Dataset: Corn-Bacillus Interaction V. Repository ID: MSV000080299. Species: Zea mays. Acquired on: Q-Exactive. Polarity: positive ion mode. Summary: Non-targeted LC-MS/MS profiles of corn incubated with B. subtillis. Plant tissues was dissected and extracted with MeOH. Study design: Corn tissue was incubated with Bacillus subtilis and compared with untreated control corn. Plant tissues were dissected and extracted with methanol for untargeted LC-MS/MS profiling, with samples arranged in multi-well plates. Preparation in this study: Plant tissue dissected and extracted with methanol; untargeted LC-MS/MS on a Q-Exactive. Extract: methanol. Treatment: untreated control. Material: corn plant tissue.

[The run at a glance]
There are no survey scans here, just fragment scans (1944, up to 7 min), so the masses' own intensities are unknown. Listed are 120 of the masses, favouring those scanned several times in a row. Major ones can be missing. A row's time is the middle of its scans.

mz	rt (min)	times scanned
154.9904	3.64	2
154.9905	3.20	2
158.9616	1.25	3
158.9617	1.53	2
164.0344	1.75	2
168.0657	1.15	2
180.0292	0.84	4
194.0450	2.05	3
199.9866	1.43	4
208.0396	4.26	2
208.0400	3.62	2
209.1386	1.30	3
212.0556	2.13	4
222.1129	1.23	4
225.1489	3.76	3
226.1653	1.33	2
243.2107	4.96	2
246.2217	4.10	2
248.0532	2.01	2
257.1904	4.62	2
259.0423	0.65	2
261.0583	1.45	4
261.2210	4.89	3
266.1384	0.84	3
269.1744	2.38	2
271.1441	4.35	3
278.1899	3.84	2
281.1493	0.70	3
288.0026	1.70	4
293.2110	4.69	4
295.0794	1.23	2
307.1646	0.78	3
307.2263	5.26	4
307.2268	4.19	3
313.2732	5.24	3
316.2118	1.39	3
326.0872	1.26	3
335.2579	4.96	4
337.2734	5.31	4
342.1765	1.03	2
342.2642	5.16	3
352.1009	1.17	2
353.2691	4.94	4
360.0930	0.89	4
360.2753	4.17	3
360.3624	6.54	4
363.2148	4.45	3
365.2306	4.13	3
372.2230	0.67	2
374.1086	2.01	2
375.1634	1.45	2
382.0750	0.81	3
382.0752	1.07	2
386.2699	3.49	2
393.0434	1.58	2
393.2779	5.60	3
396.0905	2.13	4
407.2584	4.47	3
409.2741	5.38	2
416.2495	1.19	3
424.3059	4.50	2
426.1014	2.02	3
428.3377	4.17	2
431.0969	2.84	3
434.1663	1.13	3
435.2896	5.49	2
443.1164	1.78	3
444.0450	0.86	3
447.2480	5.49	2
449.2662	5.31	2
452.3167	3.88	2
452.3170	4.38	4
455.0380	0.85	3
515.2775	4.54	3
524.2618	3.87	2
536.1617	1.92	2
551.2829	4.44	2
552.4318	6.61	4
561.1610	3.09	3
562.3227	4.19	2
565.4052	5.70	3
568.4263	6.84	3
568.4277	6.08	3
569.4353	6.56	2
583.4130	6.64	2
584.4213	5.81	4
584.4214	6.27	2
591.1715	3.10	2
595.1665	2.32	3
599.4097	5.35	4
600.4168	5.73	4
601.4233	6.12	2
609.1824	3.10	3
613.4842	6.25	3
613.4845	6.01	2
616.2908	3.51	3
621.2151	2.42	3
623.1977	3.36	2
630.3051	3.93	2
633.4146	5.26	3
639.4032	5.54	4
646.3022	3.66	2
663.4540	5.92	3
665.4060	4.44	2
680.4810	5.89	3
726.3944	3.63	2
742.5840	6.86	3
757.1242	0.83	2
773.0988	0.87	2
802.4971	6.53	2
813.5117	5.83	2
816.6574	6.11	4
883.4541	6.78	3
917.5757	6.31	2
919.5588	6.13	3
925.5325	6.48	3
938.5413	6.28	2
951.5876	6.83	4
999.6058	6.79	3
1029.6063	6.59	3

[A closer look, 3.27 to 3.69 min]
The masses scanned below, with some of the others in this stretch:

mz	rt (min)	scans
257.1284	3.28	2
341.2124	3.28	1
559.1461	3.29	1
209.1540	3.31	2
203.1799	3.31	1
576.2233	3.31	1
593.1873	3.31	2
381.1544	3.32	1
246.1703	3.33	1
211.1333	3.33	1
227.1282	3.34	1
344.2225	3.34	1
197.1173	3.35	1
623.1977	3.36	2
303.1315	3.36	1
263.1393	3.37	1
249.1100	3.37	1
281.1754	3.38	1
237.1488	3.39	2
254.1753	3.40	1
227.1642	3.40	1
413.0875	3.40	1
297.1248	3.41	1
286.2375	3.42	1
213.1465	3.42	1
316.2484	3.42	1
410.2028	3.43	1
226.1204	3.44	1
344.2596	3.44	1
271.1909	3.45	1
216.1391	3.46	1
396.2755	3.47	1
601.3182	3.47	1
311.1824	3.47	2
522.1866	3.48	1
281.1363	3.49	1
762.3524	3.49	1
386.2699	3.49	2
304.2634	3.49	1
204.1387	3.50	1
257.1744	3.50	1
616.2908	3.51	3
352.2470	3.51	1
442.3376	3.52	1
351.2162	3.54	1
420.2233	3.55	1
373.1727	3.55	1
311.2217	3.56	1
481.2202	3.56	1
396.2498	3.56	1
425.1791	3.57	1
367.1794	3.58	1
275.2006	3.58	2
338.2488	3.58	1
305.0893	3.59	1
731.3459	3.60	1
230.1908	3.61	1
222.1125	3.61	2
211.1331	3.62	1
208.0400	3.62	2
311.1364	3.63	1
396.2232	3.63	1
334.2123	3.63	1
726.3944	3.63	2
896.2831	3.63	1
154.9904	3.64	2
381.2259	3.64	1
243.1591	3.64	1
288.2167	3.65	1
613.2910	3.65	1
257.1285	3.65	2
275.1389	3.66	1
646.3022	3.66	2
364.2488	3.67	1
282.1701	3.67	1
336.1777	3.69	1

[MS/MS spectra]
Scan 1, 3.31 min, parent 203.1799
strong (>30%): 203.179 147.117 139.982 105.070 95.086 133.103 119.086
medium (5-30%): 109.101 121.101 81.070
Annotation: Ion formula C15H23+; adduct and structure open. Confidence 1.00.
Assigned peaks: 81.070 C6H9+ (loss of C9H14) | 95.086 C7H11+ (loss of C8H12) | 105.070 C8H9+ (loss of C7H14) | 109.101 C8H13+ (loss of C7H10) | 119.086 C9H11+ (loss of C6H12) | 147.117 C11H15+ (loss of C4H8) | 203.179 C15H23+ precursor

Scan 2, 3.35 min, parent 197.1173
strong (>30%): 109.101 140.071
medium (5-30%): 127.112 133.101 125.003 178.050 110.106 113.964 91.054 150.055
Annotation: Ion formula C11H17O3+; adduct and structure open. Confidence 0.98.
Assigned peaks: 91.054 C7H7+ (loss of C4H10O3) | 109.101 C8H13+ (loss of C3H4O3) | 127.112 C8H15O+ (loss of C3H2O2) | 133.101 C10H13+ (loss of CH2O2 + H2O)

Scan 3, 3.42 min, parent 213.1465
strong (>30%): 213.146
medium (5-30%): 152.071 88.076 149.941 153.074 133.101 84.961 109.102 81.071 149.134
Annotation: Formula: undetermined. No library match.

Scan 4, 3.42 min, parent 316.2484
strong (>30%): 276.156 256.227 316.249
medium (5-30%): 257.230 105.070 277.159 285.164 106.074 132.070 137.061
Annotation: Tentative composition C17H34NO4+. This ion alone may not settle the call.

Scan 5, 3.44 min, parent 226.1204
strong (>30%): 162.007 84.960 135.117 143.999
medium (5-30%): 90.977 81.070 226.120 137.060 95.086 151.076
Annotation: Low-mass fragments fit 135.117 C10H15+, 95.086 C7H11+, 81.070 C6H9+. Formula: undetermined. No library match.

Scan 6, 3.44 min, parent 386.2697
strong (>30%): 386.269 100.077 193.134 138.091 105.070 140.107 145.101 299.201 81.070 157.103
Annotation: Tentative composition C24H36NO3+.

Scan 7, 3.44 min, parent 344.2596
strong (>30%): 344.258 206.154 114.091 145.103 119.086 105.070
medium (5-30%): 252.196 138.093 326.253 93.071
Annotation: Tentative composition C22H34NO2+. Confidence 0.79.
Assigned peaks: 93.071 C7H9+ | 105.070 C8H9+ | 114.091 C6H12NO+ | 119.086 C9H11+ | 206.154 C13H20NO+ (loss of C9H14O) | 252.196 C15H26NO2+ (loss of C7H8) | 344.258 C22H34NO2+ precursor

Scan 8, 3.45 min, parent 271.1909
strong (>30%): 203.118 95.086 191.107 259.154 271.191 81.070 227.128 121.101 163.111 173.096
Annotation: Ion formula C15H27O4+; adduct and structure open. A better scan would help confirm this.

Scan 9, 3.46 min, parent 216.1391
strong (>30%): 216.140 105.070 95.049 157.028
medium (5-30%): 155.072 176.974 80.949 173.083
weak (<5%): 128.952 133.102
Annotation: [M+H]+ of C14H17NO; best candidate, uncertain: N-(2-phenylethyl)hexa-2,4-dienamide, CC=CC=CC(=O)NCCc1ccccc1. Confidence 0.51.
Structure candidates for C14H17NO [M+H]+, most likely first: N-(2-phenylethyl)hexa-2,4-dienamide, CC=CC=CC(=O)NCCc1ccccc1 (0.51) | other (0.49)
Assigned peaks: 95.049 C6H7O+ (loss of C8H11N) | 105.070 C8H9+ (loss of C6H9NO) | 133.102 C10H13+ (loss of C4H5NO) | 155.072 C11H9N+• | 173.083 C11H11NO+• | 216.140 C14H18NO+ precursor

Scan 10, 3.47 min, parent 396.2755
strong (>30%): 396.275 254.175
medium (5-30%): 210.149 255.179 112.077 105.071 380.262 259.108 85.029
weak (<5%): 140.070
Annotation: Tentative composition C22H38NO5+. Confidence 0.75.
Structure candidates for C22H34O5 [M+NH4]+, most likely first: Pleuromutilin, C=CC1(C)CC(OC(=O)CO)C2(C)C(C)CCC3(CCC(=O)C32)C(C)C1O (0.10) | other (0.90)
Assigned peaks: 85.029 C4H5O2+ | 105.071 C8H9+ | 140.070 C7H10NO2+ | 210.149 C12H20NO2+ (loss of C10H18O3) | 254.175 C14H24NO3+ (loss of C8H14O2) | 396.275 C22H38NO5+ precursor

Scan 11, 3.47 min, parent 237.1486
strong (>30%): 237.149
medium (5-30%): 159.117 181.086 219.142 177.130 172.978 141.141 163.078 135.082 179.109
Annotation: Ion formula C14H21O3+; adduct and structure open. A better scan would help confirm this.

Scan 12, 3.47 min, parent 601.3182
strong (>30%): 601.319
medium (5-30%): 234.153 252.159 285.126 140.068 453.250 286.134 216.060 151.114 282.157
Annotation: Formula: undetermined. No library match.

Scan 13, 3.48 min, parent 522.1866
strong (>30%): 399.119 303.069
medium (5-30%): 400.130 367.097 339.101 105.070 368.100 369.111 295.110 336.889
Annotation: Low-mass fragments fit 105.070 C8H9+. Formula: undetermined. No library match.

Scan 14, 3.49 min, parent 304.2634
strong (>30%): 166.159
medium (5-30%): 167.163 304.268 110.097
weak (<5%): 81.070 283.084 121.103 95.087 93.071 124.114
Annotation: Tentative composition C20H34NO+. A better scan would help confirm this. Confidence 0.65.
Assigned peaks: 110.097 C7H12N+ (loss of C13H22O) | 166.159 C11H20N+ (loss of C9H14O)

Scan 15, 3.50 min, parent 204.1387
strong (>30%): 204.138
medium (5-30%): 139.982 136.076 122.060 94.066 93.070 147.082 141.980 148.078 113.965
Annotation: Tentative composition C13H18NO+. This ion alone may not settle the call.

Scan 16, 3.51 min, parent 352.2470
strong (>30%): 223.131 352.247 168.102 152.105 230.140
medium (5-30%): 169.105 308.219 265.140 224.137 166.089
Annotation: Ion formula C20H34NO4+; adduct and structure open. A better scan would help confirm this.

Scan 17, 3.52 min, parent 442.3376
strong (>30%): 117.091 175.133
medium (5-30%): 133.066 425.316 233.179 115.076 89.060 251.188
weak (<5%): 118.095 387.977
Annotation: [M+NH4]+ of C21H44O8, probably PPG (7), CC(O)COC(C)COC(C)COC(C)COC(C)COC(C)COC(C)CO. Confidence 0.73.
Structure candidates for C21H44O8 [M+NH4]+, most likely first: PPG (7), CC(O)COC(C)COC(C)COC(C)COC(C)COC(C)COC(C)CO (0.73) | CC(O)COCC(C)OCC(C)OCC(C)OCC(C)OCC(C)OCC(C)O (0.04) | other (0.23)
Assigned peaks: 89.060 C4H9O2+ (piece *COC(C)CO) | 115.076 C6H11O2+ | 117.091 C6H13O2+ | 175.133 C9H19O3+ | 233.179 C15H23NO+•

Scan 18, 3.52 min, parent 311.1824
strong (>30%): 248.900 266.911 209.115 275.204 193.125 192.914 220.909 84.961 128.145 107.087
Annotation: Formula: undetermined. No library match.

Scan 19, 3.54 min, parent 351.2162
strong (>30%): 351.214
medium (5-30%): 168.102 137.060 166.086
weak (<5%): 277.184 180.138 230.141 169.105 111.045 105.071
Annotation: Low-mass fragments fit 105.071 C8H9+. Formula: undetermined. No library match.

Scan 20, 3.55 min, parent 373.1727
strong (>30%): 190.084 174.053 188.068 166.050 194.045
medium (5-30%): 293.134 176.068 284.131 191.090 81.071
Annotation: Low-mass fragments fit 81.071 C6H9+. Formula: undetermined. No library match.

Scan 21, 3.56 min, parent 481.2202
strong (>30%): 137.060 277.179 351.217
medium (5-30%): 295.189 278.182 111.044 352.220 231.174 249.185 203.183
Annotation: Formula: undetermined. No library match.

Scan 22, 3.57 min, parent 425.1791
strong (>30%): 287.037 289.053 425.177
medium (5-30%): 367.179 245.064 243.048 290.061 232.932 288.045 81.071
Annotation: Likely formula C19H30O9 ([M+Na]+, ion C19H30NaO9+). A better scan would help confirm this. Confidence 0.89.
Structure candidates for C19H30O9 [M+Na]+, most likely first: C=CC(C)(CCC=C(C)C)OC1OC(COC(=O)CC(=O)O)C(O)C(O)C1O (0.40) | CC(C)=CCCC(C)=CCOC1OC(COC(=O)CC(=O)O)C(O)C(O)C1O (0.14) | other (0.46)
Assigned peaks: 81.071 C6H9+ | 243.048 C8H12NaO7+ (loss of C11H18O2) | 245.064 C8H14NaO7+ (loss of C11H16O2) | 287.037 C9H12NaO9+ (loss of C10H18) | 289.053 C9H14NaO9+ (loss of C10H16) | 425.177 C19H30NaO9+ precursor

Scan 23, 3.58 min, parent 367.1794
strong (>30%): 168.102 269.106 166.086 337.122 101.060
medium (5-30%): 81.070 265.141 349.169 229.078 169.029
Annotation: Precursor loses H2O to 349.169. Low-mass fragments fit 81.070 C6H9+. Formula: undetermined. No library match.

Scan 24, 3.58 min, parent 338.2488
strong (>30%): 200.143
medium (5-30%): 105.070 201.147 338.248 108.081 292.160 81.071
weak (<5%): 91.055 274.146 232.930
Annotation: Tentative composition C23H32NO+. Confidence 0.61.
Assigned peaks: 81.071 C6H9+ | 105.070 C8H9+ | 108.081 C7H10N+ | 200.143 C14H18N+ (loss of C9H14O) | 338.248 C23H32NO+ precursor

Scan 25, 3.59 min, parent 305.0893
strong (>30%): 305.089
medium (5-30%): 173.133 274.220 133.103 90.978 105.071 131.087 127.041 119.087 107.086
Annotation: Tentative composition C16H14N2NaO3+. A better scan would help confirm this.

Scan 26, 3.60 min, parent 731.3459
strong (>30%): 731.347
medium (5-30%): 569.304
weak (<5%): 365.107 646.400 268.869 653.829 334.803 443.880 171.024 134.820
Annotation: Tentative composition C33H56NaO16+. This ion alone may not settle the call.

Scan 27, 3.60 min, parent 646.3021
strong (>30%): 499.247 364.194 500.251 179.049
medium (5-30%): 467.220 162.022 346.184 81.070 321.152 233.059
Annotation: Low-mass fragments fit 81.070 C6H9+. Formula: undetermined. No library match.

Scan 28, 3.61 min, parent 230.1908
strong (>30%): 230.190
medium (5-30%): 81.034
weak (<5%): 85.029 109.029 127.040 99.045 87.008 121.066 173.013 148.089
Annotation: Formula: undetermined. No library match.

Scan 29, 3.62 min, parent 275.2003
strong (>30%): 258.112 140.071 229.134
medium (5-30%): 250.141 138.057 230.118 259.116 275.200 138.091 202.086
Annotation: Ion formula C18H27O2+; adduct and structure open. A better scan would help confirm this. Some main peaks are unassigned, so the spectrum may be mixed.

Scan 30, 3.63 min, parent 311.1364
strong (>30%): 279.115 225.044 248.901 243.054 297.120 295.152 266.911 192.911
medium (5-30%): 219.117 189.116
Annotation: Tentative composition C16H20N2NaO3+. This ion alone may not settle the call. Some main peaks are unassigned, so the spectrum may be mixed.

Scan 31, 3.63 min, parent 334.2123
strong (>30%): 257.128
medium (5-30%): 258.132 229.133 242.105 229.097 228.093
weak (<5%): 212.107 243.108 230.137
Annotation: Tentative composition C18H28N3O3+. Confidence 0.80.
Assigned peaks: 229.133 C14H17N2O+ (loss of C4H11NO2) | 257.128 C15H17N2O2+

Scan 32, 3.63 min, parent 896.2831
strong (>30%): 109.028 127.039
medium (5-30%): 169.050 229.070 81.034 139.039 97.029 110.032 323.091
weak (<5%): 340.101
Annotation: Tentative composition C40H50NO22+. A better scan would help confirm this. Confidence 0.81.
Assigned peaks: 81.034 C5H5O+ | 97.029 C5H5O2+ | 109.028 C6H5O2+ | 127.039 C6H7O3+ | 139.039 C7H7O3+ | 169.050 C8H9O4+ | 229.070 C10H13O6+ | 323.091 C19H15O5+

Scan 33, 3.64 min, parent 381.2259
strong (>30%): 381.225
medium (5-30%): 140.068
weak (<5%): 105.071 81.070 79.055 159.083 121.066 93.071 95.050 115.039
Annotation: Tentative composition C21H33O6+. A better scan would help confirm this.

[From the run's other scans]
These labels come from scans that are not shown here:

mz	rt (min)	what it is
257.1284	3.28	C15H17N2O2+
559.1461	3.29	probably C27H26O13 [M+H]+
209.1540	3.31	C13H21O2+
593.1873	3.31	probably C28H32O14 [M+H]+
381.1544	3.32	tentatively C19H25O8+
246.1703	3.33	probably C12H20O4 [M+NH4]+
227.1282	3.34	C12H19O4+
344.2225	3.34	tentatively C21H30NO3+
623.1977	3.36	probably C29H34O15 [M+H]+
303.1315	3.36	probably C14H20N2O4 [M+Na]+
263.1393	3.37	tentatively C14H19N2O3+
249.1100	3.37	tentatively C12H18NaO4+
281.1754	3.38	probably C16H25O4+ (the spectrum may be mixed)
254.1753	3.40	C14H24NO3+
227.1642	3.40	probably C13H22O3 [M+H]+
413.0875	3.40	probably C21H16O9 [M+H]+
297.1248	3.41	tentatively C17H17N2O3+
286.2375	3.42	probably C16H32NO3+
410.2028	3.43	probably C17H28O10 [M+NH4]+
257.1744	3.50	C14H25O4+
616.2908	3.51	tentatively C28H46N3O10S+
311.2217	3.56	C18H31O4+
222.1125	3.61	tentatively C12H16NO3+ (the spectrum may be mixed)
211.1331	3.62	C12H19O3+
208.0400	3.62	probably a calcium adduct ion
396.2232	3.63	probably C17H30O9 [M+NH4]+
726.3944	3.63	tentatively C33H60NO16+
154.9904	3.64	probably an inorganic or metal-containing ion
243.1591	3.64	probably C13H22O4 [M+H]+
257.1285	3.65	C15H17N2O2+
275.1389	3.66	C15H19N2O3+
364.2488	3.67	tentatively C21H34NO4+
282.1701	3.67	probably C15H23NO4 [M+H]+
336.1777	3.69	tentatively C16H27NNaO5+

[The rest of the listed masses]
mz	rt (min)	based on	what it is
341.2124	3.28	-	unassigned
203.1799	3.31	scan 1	C15H23+
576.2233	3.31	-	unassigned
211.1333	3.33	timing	probably [M+H-H2O]+ of the molecule that gives 246.1703 (C12H20O4)
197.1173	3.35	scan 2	C11H17O3+
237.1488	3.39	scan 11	probably C14H21O3+
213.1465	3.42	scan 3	unassigned
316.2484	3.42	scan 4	tentatively C17H34NO4+
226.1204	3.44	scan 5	unassigned
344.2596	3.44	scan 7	tentatively C22H34NO2+
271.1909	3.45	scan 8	probably C15H27O4+
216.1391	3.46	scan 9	tentatively N-(2-phenylethyl)hexa-2,4-dienamide, C14H17NO [M+H]+
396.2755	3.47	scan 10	tentatively C22H38NO5+
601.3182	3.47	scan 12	unassigned
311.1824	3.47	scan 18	unassigned
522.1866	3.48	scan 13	unassigned
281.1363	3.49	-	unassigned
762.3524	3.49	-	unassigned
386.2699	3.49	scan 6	tentatively C24H36NO3+
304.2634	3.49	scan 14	tentatively C20H34NO+
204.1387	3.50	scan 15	tentatively C13H18NO+
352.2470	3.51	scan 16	probably C20H34NO4+
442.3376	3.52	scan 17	likely PPG (7), C21H44O8 [M+NH4]+, usually a lab contaminant
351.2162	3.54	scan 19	unassigned
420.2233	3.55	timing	probably [M+NH4]+ of the molecule that gives 425.1791 (C19H30O9)
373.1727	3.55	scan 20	unassigned
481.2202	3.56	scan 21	unassigned
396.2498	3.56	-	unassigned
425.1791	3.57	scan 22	probably C19H30O9 [M+Na]+
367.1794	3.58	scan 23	unassigned
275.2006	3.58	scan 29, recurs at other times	probably C18H27O2+ (the spectrum may be mixed) (perhaps background, or a peak's tail)
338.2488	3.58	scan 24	tentatively C23H32NO+
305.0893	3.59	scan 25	tentatively C16H14N2NaO3+
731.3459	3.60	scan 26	tentatively C33H56NaO16+
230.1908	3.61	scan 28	unassigned
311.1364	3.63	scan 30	tentatively C16H20N2NaO3+ (the spectrum may be mixed)
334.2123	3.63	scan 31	tentatively C18H28N3O3+
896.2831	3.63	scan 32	tentatively C40H50NO22+
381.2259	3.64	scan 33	tentatively C21H33O6+
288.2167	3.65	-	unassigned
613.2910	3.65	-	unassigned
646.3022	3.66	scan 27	unassigned

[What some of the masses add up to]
- At 3.33 min, 2 masses probably come from one molecule, C12H20O4: 246.1703 [M+NH4]+ and 211.1333 [M+H-H2O]+.
- At 3.57 min, 2 masses probably come from one molecule, C19H30O9: 425.1791 [M+Na]+ and 420.2233 [M+NH4]+.